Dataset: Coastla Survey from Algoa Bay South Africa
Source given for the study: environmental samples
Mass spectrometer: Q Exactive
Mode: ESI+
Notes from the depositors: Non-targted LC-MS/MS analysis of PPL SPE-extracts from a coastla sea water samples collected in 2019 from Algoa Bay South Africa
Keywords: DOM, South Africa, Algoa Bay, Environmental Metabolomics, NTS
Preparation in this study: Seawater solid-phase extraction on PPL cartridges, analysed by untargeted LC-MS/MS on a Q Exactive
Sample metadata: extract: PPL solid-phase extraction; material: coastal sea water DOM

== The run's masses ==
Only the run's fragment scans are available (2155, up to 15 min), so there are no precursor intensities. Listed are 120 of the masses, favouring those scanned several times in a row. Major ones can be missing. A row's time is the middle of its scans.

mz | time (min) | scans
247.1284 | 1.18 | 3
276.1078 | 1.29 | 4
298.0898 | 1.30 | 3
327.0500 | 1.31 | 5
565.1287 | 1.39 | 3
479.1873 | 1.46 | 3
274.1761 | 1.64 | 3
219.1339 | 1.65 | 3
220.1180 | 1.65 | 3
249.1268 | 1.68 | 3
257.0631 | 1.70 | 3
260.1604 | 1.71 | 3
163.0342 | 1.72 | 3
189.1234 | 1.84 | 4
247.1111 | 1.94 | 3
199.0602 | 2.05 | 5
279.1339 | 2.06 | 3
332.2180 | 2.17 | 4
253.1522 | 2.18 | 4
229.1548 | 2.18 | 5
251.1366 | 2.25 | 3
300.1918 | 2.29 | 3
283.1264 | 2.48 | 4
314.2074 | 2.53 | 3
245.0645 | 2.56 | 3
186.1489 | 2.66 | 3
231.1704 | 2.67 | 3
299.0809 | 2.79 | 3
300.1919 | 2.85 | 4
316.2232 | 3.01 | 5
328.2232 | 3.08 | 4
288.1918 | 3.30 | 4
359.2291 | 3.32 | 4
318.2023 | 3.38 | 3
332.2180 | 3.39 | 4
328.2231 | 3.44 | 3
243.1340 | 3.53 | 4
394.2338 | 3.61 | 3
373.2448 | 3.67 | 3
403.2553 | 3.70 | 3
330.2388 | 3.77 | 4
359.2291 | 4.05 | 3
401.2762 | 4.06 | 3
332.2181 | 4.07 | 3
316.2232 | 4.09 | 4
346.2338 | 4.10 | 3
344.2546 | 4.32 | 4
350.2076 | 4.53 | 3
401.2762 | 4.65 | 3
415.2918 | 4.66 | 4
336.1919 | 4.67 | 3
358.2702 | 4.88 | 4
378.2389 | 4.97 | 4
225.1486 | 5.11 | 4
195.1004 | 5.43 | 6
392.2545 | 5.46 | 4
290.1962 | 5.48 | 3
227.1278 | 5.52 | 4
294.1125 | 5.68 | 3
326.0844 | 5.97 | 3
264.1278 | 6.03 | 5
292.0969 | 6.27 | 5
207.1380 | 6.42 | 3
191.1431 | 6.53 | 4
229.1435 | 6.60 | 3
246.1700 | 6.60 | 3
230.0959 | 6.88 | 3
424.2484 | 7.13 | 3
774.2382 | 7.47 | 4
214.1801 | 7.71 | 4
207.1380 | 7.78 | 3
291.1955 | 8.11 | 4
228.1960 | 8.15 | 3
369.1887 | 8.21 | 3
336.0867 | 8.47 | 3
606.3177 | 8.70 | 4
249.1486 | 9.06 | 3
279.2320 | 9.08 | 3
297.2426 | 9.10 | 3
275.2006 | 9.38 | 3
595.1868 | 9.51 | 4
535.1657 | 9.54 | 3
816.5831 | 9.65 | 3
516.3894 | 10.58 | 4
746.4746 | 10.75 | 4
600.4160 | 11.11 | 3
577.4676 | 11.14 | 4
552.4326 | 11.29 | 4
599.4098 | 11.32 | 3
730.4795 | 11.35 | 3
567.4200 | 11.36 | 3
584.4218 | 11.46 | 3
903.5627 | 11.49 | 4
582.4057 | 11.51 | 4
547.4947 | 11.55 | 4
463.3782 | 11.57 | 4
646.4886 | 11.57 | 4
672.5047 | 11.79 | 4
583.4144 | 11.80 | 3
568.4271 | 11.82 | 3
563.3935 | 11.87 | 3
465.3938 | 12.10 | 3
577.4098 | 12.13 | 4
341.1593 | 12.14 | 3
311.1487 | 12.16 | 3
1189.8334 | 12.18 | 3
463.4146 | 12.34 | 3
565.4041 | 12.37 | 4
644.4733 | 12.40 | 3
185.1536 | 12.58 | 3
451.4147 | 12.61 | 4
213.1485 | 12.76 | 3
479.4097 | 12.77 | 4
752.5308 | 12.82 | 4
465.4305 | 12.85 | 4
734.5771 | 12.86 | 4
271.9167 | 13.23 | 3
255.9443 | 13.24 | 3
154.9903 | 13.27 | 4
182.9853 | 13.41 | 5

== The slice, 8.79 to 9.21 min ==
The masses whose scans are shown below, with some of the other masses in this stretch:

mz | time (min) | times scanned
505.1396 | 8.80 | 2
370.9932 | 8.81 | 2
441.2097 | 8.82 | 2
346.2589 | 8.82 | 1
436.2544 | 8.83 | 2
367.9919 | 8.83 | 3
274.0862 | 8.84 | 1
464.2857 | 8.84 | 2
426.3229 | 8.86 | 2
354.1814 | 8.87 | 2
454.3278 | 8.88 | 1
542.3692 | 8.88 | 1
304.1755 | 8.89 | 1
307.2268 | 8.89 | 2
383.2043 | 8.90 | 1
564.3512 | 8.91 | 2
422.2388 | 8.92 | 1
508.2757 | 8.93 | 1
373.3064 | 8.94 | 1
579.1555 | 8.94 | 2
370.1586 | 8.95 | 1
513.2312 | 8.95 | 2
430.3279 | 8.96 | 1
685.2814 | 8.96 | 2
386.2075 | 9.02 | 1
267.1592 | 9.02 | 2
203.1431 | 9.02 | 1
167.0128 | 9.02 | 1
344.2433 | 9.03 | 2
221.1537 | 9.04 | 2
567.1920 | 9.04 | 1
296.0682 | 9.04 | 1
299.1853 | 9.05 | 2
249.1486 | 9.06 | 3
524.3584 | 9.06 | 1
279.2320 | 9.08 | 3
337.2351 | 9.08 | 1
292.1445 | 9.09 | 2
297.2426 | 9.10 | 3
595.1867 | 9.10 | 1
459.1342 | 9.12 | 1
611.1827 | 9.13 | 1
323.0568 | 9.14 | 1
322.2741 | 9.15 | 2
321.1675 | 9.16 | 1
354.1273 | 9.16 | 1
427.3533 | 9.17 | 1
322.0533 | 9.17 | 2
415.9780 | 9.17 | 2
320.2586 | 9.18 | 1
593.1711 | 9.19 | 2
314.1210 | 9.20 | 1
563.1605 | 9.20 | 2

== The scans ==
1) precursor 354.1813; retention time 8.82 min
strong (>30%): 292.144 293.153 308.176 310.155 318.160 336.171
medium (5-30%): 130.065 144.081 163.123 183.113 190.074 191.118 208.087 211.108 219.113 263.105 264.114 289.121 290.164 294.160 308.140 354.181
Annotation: C20H24N3O3+; most likely C20H23N3O3 as [M+H]+. No structure assigned. Estimated probability 0.85.
Peak formulas, by exact mass:
m/z 354.181 C20H24N3O3+ (precursor)
m/z 336.171 C20H22N3O2+ loss of H2O
m/z 318.160 C20H20N3O+ loss of 2 H2O
m/z 310.155 C18H20N3O2+ loss of C2H4O
m/z 308.176 C19H22N3O+ loss of CH2O2
m/z 308.140 C18H18N3O2+ loss of C2H6O
m/z 294.160 C18H20N3O+ loss of C2H4O2
m/z 293.153 C18H19N3O+•
m/z 292.144 C18H18N3O+ loss of C2H6O2
m/z 289.121 C18H15N3O+•
m/z 264.114 C16H14N3O+ loss of C4H10O2
m/z 263.105 C16H13N3O+•
m/z 219.113 C12H15N2O2+
m/z 211.108 C10H15N2O3+
m/z 208.087 C13H10N3+
m/z 191.118 C11H15N2O+
m/z 183.113 C9H15N2O2+
m/z 163.123 C10H15N2+
m/z 144.081 C10H10N+
m/z 130.065 C9H8N+

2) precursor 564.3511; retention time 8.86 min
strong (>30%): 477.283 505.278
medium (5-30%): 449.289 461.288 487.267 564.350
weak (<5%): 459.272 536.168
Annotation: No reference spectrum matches. Candidate ion formulas, none certain: C35H50NO3S+ 0.81. The first would be C35H49NO3S as [M+H]+. Assuming C35H50NO3S+: assigned product ions: 505.278 C32H41O3S+, 487.267 C32H39O2S+, 477.283 C31H41O2S+, 461.288 C31H41OS+, 449.289 C30H41OS+. Losses from the precursor: C3H9N to 505.278.

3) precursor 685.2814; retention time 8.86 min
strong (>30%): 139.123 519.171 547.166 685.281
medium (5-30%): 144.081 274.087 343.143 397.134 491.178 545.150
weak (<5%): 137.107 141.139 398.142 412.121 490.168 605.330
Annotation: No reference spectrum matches. Candidate ion formulas, none certain: C31H45N2O15+ 0.28. Fragments with one fitting formula: 144.081 C10H10N+, 139.123 C8H15N2+.

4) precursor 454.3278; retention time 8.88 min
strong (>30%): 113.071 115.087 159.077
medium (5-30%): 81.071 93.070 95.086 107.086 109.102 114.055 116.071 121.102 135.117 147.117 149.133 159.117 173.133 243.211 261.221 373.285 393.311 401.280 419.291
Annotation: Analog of FA 19:2 amide of citrulline; mass difference +1.9793, +O -CH2. That gives C24H43N3O5 ([M+H]+). The link is tentative.
Peak formulas, by exact mass:
m/z 261.221 C18H29O+
m/z 159.077 C6H11N2O3+
m/z 149.133 C11H17+
m/z 147.117 C11H15+
m/z 135.117 C10H15+
m/z 121.102 C9H13+
m/z 116.071 C5H10NO2+
m/z 115.087 C5H11N2O+
m/z 114.055 C5H8NO2+
m/z 113.071 C5H9N2O+
m/z 109.102 C8H13+
m/z 107.086 C8H11+
m/z 95.086 C7H11+
m/z 93.070 C7H9+
m/z 81.071 C6H9+

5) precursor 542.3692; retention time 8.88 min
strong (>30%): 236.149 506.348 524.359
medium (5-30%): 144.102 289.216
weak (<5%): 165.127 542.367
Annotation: Ion formula probably C29H52NO8+. Estimated probability 0.63.
Peak formulas, by exact mass:
m/z 542.367 C29H52NO8+ (precursor)
m/z 524.359 C29H50NO7+ loss of H2O
m/z 506.348 C29H48NO6+ loss of 2 H2O
m/z 289.216 C19H29O2+
m/z 236.149 C10H22NO5+
m/z 144.102 C7H14NO2+

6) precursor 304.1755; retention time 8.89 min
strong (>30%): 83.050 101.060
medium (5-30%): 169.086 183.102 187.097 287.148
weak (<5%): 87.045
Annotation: Composition C14H26NO6+; not identified further. Estimated probability 1.00.
Peak formulas, by exact mass:
m/z 187.097 C9H15O4+
m/z 183.102 C10H15O3+
m/z 169.086 C9H13O3+
m/z 101.060 C5H9O2+
m/z 87.045 C4H7O2+
m/z 83.050 C5H7O+

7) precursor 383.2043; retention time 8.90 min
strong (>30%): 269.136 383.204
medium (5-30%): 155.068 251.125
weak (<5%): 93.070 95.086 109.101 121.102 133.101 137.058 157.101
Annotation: C18H32NaO7+; most likely C18H32O7 as [M+Na]+. No structure assigned. Estimated probability 0.98.
Peak formulas, by exact mass:
m/z 383.204 C18H32NaO7+ (precursor)
m/z 269.136 C12H22NaO5+
m/z 251.125 C12H20NaO4+
m/z 155.068 C6H12NaO3+
m/z 137.058 C6H10NaO2+
Candidates for C18H32O7 [M+Na]+, with the chance of each:
5% CC1OC(OC2CCC(OC3CCC(O)OC3C)OC2C)CCC1O
4% Stagonosporaic acid B, CCC(C)C(O)C(=O)OC(C(=O)OC(C(=O)O)C(C)CC)C(C)CC
4% CCCC(O)CC(=O)OC(CCC)CC(=O)OC(CCC)CC(=O)O (in silico)
87% other

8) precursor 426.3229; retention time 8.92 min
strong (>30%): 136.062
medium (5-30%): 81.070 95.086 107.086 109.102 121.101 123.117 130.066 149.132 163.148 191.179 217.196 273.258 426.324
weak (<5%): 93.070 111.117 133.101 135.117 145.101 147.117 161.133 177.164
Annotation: Ion formula probably C25H40N5O+. Estimated probability 0.66.
Peak formulas, by exact mass:
m/z 426.324 C25H40N5O+ (precursor)
m/z 273.258 C20H33+
m/z 217.196 C16H25+
m/z 191.179 C14H23+
m/z 163.148 C12H19+
m/z 149.132 C11H17+
m/z 136.062 C5H6N5+
m/z 135.117 C10H15+
m/z 130.066 C9H8N+
m/z 123.117 C9H15+
m/z 121.101 C9H13+
m/z 109.102 C8H13+
m/z 107.086 C8H11+
m/z 95.086 C7H11+
m/z 93.070 C7H9+
m/z 81.070 C6H9+

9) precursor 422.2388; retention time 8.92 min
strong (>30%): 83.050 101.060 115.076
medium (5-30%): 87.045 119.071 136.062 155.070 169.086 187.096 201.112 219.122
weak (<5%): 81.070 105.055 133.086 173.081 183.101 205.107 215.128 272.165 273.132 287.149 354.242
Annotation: C19H36NO9+; most likely C19H32O9 as [M+NH4]+. No structure assigned. Estimated probability 0.95.
Peak formulas, by exact mass:
m/z 219.122 C10H19O5+
m/z 205.107 C9H17O5+
m/z 201.112 C10H17O4+
m/z 187.096 C9H15O4+
m/z 173.081 C8H13O4+
m/z 169.086 C9H13O3+
m/z 155.070 C8H11O3+
m/z 119.071 C5H11O3+
m/z 115.076 C6H11O2+
m/z 105.055 C4H9O3+
m/z 101.060 C5H9O2+
m/z 87.045 C4H7O2+
m/z 83.050 C5H7O+

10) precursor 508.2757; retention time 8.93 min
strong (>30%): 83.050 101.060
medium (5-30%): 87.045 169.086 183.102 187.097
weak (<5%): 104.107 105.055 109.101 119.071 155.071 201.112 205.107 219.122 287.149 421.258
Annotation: C23H42NO11+; most likely C23H38O11 as [M+NH4]+. No structure assigned. Estimated probability 0.99. Class: Carboxylic acids and derivatives.
Peak formulas, by exact mass:
m/z 287.149 C14H23O6+
m/z 187.097 C9H15O4+
m/z 183.102 C10H15O3+
m/z 169.086 C9H13O3+
m/z 155.071 C8H11O3+
m/z 101.060 C5H9O2+
m/z 87.045 C4H7O2+
m/z 83.050 C5H7O+

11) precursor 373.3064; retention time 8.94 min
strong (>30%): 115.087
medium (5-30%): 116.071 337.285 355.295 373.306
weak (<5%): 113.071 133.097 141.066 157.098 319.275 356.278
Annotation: C20H41N2O4+; most likely C20H40N2O4 as [M+H]+. No structure assigned. Estimated probability 1.00. Class: Carboxylic acids and derivatives.
Peak formulas, by exact mass:
m/z 373.306 C20H41N2O4+ (precursor)
m/z 355.295 C20H39N2O3+ loss of H2O
m/z 337.285 C20H37N2O2+ loss of 2 H2O
m/z 116.071 C5H10NO2+
m/z 115.087 C5H11N2O+

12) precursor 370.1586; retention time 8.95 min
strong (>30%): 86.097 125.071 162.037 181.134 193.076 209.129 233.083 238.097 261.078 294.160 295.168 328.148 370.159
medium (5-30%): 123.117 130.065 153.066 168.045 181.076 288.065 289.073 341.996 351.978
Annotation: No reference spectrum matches. Candidate ion formulas, none certain: C20H24N3O2S+ 0.84. The first would be C20H23N3O2S as [M+H]+. Assuming C20H24N3O2S+: fragments: 328.148 C18H22N3OS+, 294.160 C18H20N3O+, 238.097 C14H12N3O+, 209.129 C11H17N2O2+, 193.076 C13H9N2+, 181.134 C10H17N2O+, 181.076 C12H9N2+, 168.045 C11H6NO+, 162.037 C9H8NS+, 153.066 C7H9N2O2+, 130.065 C9H8N+, 125.071 C6H9N2O+, 123.117 C9H15+, 86.097 C5H12N+. Losses from the precursor: C2H2O to 328.148.

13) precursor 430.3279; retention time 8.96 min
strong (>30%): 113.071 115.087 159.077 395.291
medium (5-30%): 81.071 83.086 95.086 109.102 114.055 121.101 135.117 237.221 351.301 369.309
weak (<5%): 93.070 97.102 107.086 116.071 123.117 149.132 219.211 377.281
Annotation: Ion formula probably C22H44N3O5+. Estimated probability 0.89. Class: Carboxylic acids and derivatives.
Peak formulas, by exact mass:
m/z 395.291 C22H39N2O4+ loss of H2O + NH3
m/z 351.301 C21H39N2O2+ loss of CH5NO3
m/z 237.221 C16H29O+
m/z 219.211 C16H27+
m/z 159.077 C6H11N2O3+
m/z 149.132 C11H17+
m/z 135.117 C10H15+
m/z 123.117 C9H15+
m/z 121.101 C9H13+
m/z 116.071 C5H10NO2+
m/z 115.087 C5H11N2O+
m/z 114.055 C5H8NO2+
m/z 113.071 C5H9N2O+
m/z 109.102 C8H13+
m/z 107.086 C8H11+
m/z 95.086 C7H11+
m/z 93.070 C7H9+
m/z 83.086 C6H11+
m/z 81.071 C6H9+

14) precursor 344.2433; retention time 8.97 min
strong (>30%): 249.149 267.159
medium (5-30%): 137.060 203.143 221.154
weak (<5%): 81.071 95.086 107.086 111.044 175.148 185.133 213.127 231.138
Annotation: C18H34NO5+; most likely C18H30O5 as [M+NH4]+. No structure assigned. Estimated probability 0.85.
Peak formulas, by exact mass:
m/z 267.159 C15H23O4+
m/z 249.149 C15H21O3+
m/z 213.127 C15H17O+
m/z 137.060 C8H9O2+
m/z 107.086 C8H11+

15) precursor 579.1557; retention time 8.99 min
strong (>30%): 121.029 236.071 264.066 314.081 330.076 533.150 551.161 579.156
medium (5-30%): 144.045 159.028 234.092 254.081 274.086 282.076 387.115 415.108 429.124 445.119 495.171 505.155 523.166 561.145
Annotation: C36H23N2O6+; most likely C36H22N2O6 as [M+H]+. No structure assigned. Estimated probability 0.92. Class: Indoles and derivatives.
Peak formulas, by exact mass:
m/z 579.156 C36H23N2O6+ (precursor)
m/z 561.145 C36H21N2O5+ loss of H2O
m/z 551.161 C35H23N2O5+ loss of CO
m/z 533.150 C35H21N2O4+ loss of CH2O2
m/z 523.166 C34H23N2O4+ loss of C2O2
m/z 505.155 C34H21N2O3+ loss of C2H2O3
m/z 495.171 C33H23N2O3+ loss of C3O3
m/z 445.119 C28H17N2O4+
m/z 429.124 C28H17N2O3+
m/z 415.108 C27H15N2O3+
m/z 387.115 C26H15N2O2+
m/z 330.076 C20H12NO4+
m/z 314.081 C20H12NO3+
m/z 282.076 C16H12NO4+
m/z 274.086 C18H12NO2+
m/z 264.066 C16H10NO3+
m/z 254.081 C15H12NO3+
m/z 236.071 C15H10NO2+
m/z 234.092 C16H12NO+
m/z 144.045 C9H6NO+
m/z 121.029 C7H5O2+

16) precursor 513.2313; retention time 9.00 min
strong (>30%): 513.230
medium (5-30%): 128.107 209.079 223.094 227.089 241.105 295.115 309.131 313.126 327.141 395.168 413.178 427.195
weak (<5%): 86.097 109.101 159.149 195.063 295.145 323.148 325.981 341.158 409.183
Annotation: Appears at about the same time as scan 10, and the two masses fit one molecule, C23H38O11, as [M+NH4]+ there and [M+Na]+ here. Going by this scan only: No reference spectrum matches. No confident formula. Fragments with one fitting formula: 159.149 C8H19N2O+, 128.107 C7H14NO+, 109.101 C8H13+, 86.097 C5H12N+.

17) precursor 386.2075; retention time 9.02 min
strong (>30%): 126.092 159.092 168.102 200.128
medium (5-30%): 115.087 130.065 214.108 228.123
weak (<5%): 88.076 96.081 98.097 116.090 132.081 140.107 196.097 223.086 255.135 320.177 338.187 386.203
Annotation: Ion formula probably C21H28N3O4+. Estimated probability 0.51.
Peak formulas, by exact mass:
m/z 338.187 C20H24N3O2+ loss of CH4O2
m/z 228.123 C11H18NO4+
m/z 214.108 C10H16NO4+
m/z 200.128 C10H18NO3+
m/z 196.097 C10H14NO3+
m/z 168.102 C9H14NO2+
m/z 159.092 C10H11N2+
m/z 132.081 C9H10N+
m/z 130.065 C9H8N+
m/z 126.092 C7H12NO+
m/z 115.087 C5H11N2O+

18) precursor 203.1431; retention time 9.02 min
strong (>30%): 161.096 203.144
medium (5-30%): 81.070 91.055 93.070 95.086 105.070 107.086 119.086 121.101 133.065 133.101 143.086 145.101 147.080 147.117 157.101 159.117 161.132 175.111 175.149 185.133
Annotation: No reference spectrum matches. No confident formula. Losses from the precursor: H2O to 185.133, C2H4 to 175.111, C3H6 to 161.096, C2H6O to 157.101. Fragments with one fitting formula: 159.117 C12H15+, 157.101 C12H13+, 147.117 C11H15+, 147.080 C10H11O+, 143.086 C11H11+, 133.101 C10H13+, 133.065 C9H9O+, 121.101 C9H13+, 119.086 C9H11+, 107.086 C8H11+, 105.070 C8H9+, 95.086 C7H11+, 93.070 C7H9+, 91.055 C7H7+, 81.070 C6H9+.

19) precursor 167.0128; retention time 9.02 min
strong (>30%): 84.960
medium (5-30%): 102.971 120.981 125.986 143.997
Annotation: Likely inorganic or metal-containing ion. Estimated probability 0.80.

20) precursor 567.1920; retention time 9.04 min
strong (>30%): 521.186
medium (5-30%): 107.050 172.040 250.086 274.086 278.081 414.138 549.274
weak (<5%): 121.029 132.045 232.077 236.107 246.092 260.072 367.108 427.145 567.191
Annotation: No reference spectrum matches. Candidate ion formulas, none certain: C36H27N2O5+ 0.70. The first would be C36H26N2O5 as [M+H]+. Assuming C36H27N2O5+: assigned ions: 521.186 C35H25N2O3+, 278.081 C17H12NO3+, 274.086 C18H12NO2+, 250.086 C16H12NO2+, 172.040 C10H6NO2+, 107.050 C7H7O+. Losses from the precursor: CH2O2 to 521.186.

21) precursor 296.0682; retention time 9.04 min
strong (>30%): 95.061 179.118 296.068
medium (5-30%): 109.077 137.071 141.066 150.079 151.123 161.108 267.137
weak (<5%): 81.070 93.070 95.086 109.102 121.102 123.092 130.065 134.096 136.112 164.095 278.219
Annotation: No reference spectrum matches. No confident formula. Fragments with one fitting formula: 141.066 C6H9N2O2+, 137.071 C7H9N2O+, 95.061 C5H7N2+.

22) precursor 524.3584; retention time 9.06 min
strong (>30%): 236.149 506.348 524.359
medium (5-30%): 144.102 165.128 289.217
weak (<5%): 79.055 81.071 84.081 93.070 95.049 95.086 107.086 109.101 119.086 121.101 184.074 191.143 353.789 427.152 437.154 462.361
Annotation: Ion formula probably C29H50NO7+. Estimated probability 0.52.
Peak formulas, by exact mass:
m/z 524.359 C29H50NO7+ (precursor)
m/z 506.348 C29H48NO6+ loss of H2O
m/z 289.217 C19H29O2+
m/z 236.149 C10H22NO5+
m/z 165.128 C11H17O+
m/z 144.102 C7H14NO2+
m/z 81.071 C6H9+

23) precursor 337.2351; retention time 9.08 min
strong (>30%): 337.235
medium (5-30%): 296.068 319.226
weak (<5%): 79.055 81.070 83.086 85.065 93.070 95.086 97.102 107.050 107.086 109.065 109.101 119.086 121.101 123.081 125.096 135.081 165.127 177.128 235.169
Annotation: Ion formula probably C18H34NaO4+. Estimated probability 0.59.
Peak formulas, by exact mass:
m/z 337.235 C18H34NaO4+ (precursor)
m/z 319.226 C18H32NaO3+ loss of H2O
m/z 235.169 C15H23O2+
m/z 177.128 C12H17O+
m/z 165.127 C11H17O+
m/z 135.081 C9H11O+
m/z 125.096 C8H13O+
m/z 123.081 C8H11O+
m/z 121.101 C9H13+
m/z 119.086 C9H11+
m/z 109.101 C8H13+
m/z 109.065 C7H9O+
m/z 107.086 C8H11+
m/z 107.050 C7H7O+
m/z 97.102 C7H13+
m/z 95.086 C7H11+
m/z 93.070 C7H9+
m/z 85.065 C5H9O+
m/z 83.086 C6H11+
m/z 81.070 C6H9+
m/z 79.055 C6H7+

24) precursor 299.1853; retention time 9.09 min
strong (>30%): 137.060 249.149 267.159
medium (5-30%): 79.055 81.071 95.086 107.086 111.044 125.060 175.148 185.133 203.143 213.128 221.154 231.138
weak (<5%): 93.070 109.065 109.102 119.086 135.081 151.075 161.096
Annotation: C16H27O5+; most likely C16H26O5 as [M+H]+. No structure assigned. Estimated probability 0.97.
Peak formulas, by exact mass:
m/z 267.159 C15H23O4+ loss of CH4O
m/z 249.149 C15H21O3+
m/z 231.138 C15H19O2+
m/z 221.154 C14H21O2+ loss of C2H6O3
m/z 213.128 C15H17O+
m/z 203.143 C14H19O+
m/z 185.133 C14H17+
m/z 175.148 C13H19+
m/z 161.096 C11H13O+
m/z 137.060 C8H9O2+
m/z 125.060 C7H9O2+
m/z 119.086 C9H11+
m/z 111.044 C6H7O2+
m/z 107.086 C8H11+
m/z 95.086 C7H11+
m/z 81.071 C6H9+
m/z 79.055 C6H7+
Candidates for C16H26O5 [M+H]+, with the chance of each:
13% 9-(2-methoxy-3,4-dimethyl-5-oxofuran-2-yl)nonanoic acid, COC1(CCCCCCCCC(=O)O)OC(=O)C(C)=C1C (in silico)
87% other

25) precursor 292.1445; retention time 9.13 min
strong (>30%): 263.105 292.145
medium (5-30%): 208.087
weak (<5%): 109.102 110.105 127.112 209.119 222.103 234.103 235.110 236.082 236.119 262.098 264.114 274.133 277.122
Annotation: C18H18N3O+; most likely C18H17N3O as [M+H]+. No structure assigned. Estimated probability 0.95.
Peak formulas, by exact mass:
m/z 292.145 C18H18N3O+ (precursor)
m/z 264.114 C16H14N3O+ loss of C2H4
m/z 263.105 C16H13N3O+•
m/z 262.098 C16H12N3O+ loss of C2H6
m/z 236.119 C15H14N3+ loss of C3H4O
m/z 236.082 C14H10N3O+ loss of C4H8
m/z 208.087 C13H10N3+ loss of C5H8O
m/z 109.102 C8H13+

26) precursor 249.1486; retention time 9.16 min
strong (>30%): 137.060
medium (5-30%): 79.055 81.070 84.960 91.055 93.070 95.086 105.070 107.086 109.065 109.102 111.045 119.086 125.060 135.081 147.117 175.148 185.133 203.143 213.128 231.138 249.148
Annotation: Composition C15H21O3+; not identified further. Estimated probability 1.00.
Peak formulas, by exact mass:
m/z 249.148 C15H21O3+ (precursor)
m/z 231.138 C15H19O2+ loss of H2O
m/z 213.128 C15H17O+ loss of 2 H2O
m/z 203.143 C14H19O+ loss of CH2O2
m/z 185.133 C14H17+ loss of CH2O2 + H2O
m/z 175.148 C13H19+ loss of C2H2O3
m/z 147.117 C11H15+
m/z 137.060 C8H9O2+
m/z 135.081 C9H11O+
m/z 125.060 C7H9O2+
m/z 119.086 C9H11+
m/z 111.045 C6H7O2+
m/z 109.102 C8H13+
m/z 109.065 C7H9O+
m/z 107.086 C8H11+
m/z 105.070 C8H9+
m/z 95.086 C7H11+
m/z 93.070 C7H9+
m/z 91.055 C7H7+
m/z 81.070 C6H9+
m/z 79.055 C6H7+

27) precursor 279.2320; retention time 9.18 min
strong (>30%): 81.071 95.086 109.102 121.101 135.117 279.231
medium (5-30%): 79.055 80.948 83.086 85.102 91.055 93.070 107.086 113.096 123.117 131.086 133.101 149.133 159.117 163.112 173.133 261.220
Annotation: Composition C18H31O2+; not identified further. Estimated probability 1.00. Class: Fatty Acyls.
Peak formulas, by exact mass:
m/z 279.231 C18H31O2+ (precursor)
m/z 163.112 C11H15O+
m/z 149.133 C11H17+
m/z 135.117 C10H15+
m/z 133.101 C10H13+
m/z 131.086 C10H11+
m/z 123.117 C9H15+
m/z 121.101 C9H13+
m/z 113.096 C7H13O+
m/z 109.102 C8H13+
m/z 107.086 C8H11+
m/z 95.086 C7H11+
m/z 93.070 C7H9+
m/z 91.055 C7H7+
m/z 85.102 C6H13+
m/z 83.086 C6H11+
m/z 81.071 C6H9+
m/z 79.055 C6H7+

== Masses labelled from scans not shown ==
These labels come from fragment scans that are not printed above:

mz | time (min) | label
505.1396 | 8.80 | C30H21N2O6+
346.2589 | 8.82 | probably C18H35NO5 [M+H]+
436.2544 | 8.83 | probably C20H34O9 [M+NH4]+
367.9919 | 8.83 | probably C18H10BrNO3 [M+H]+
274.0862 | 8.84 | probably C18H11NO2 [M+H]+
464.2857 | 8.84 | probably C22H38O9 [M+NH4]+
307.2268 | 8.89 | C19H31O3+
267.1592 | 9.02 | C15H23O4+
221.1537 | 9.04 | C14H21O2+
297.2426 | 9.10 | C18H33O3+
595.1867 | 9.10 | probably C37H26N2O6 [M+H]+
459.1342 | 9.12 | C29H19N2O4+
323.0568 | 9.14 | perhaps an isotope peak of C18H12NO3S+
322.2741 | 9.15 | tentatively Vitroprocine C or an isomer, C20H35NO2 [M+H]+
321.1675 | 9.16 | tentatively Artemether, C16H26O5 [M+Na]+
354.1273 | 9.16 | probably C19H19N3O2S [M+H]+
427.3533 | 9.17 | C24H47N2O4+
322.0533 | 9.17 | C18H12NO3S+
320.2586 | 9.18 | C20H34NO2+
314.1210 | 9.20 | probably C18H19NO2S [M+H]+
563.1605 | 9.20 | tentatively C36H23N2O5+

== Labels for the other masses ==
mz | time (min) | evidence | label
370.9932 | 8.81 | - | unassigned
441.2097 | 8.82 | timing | probably [M+Na]+ of the molecule that gives 436.2544 (C20H34O9)
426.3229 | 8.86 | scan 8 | tentatively C25H40N5O+
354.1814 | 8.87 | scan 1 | probably C20H23N3O3 [M+H]+
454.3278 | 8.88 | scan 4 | probably C24H43N3O5 [M+H]+
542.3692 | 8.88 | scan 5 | tentatively C29H52NO8+
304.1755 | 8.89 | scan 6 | C14H26NO6+
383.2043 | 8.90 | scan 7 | probably C18H32O7 [M+Na]+
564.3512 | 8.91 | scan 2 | unassigned
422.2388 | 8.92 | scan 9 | probably C19H32O9 [M+NH4]+
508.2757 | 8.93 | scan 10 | probably C23H38O11 [M+NH4]+
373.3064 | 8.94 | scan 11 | probably C20H40N2O4 [M+H]+
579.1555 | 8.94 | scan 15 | probably C36H22N2O6 [M+H]+
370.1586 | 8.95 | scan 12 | unassigned
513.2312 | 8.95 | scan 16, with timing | probably [M+Na]+ of the molecule that gives 508.2757 (C23H38O11)
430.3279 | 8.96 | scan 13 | tentatively C22H44N3O5+
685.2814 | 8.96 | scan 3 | unassigned
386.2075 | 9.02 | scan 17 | tentatively C21H28N3O4+
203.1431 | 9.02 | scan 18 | unassigned
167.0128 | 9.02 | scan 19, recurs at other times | probably an inorganic or metal-containing ion (perhaps background, or a peak's tail)
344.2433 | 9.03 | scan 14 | probably C18H30O5 [M+NH4]+
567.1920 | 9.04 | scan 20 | unassigned
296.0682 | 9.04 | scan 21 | unassigned
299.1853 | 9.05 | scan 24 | probably C16H26O5 [M+H]+
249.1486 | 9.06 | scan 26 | C15H21O3+
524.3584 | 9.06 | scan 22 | tentatively C29H50NO7+
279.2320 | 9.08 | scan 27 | C18H31O2+
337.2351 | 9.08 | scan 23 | tentatively C18H34NaO4+
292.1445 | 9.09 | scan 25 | probably C18H17N3O [M+H]+
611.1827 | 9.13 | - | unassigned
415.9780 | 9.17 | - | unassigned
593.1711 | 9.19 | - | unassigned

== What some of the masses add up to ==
- At 8.83 min, 2 masses probably come from one molecule, C20H34O9: 436.2544 [M+NH4]+ and 441.2097 [M+Na]+.
- At 8.93 min, 2 masses probably come from one molecule, C23H38O11: 508.2757 [M+NH4]+ and 513.2312 [M+Na]+.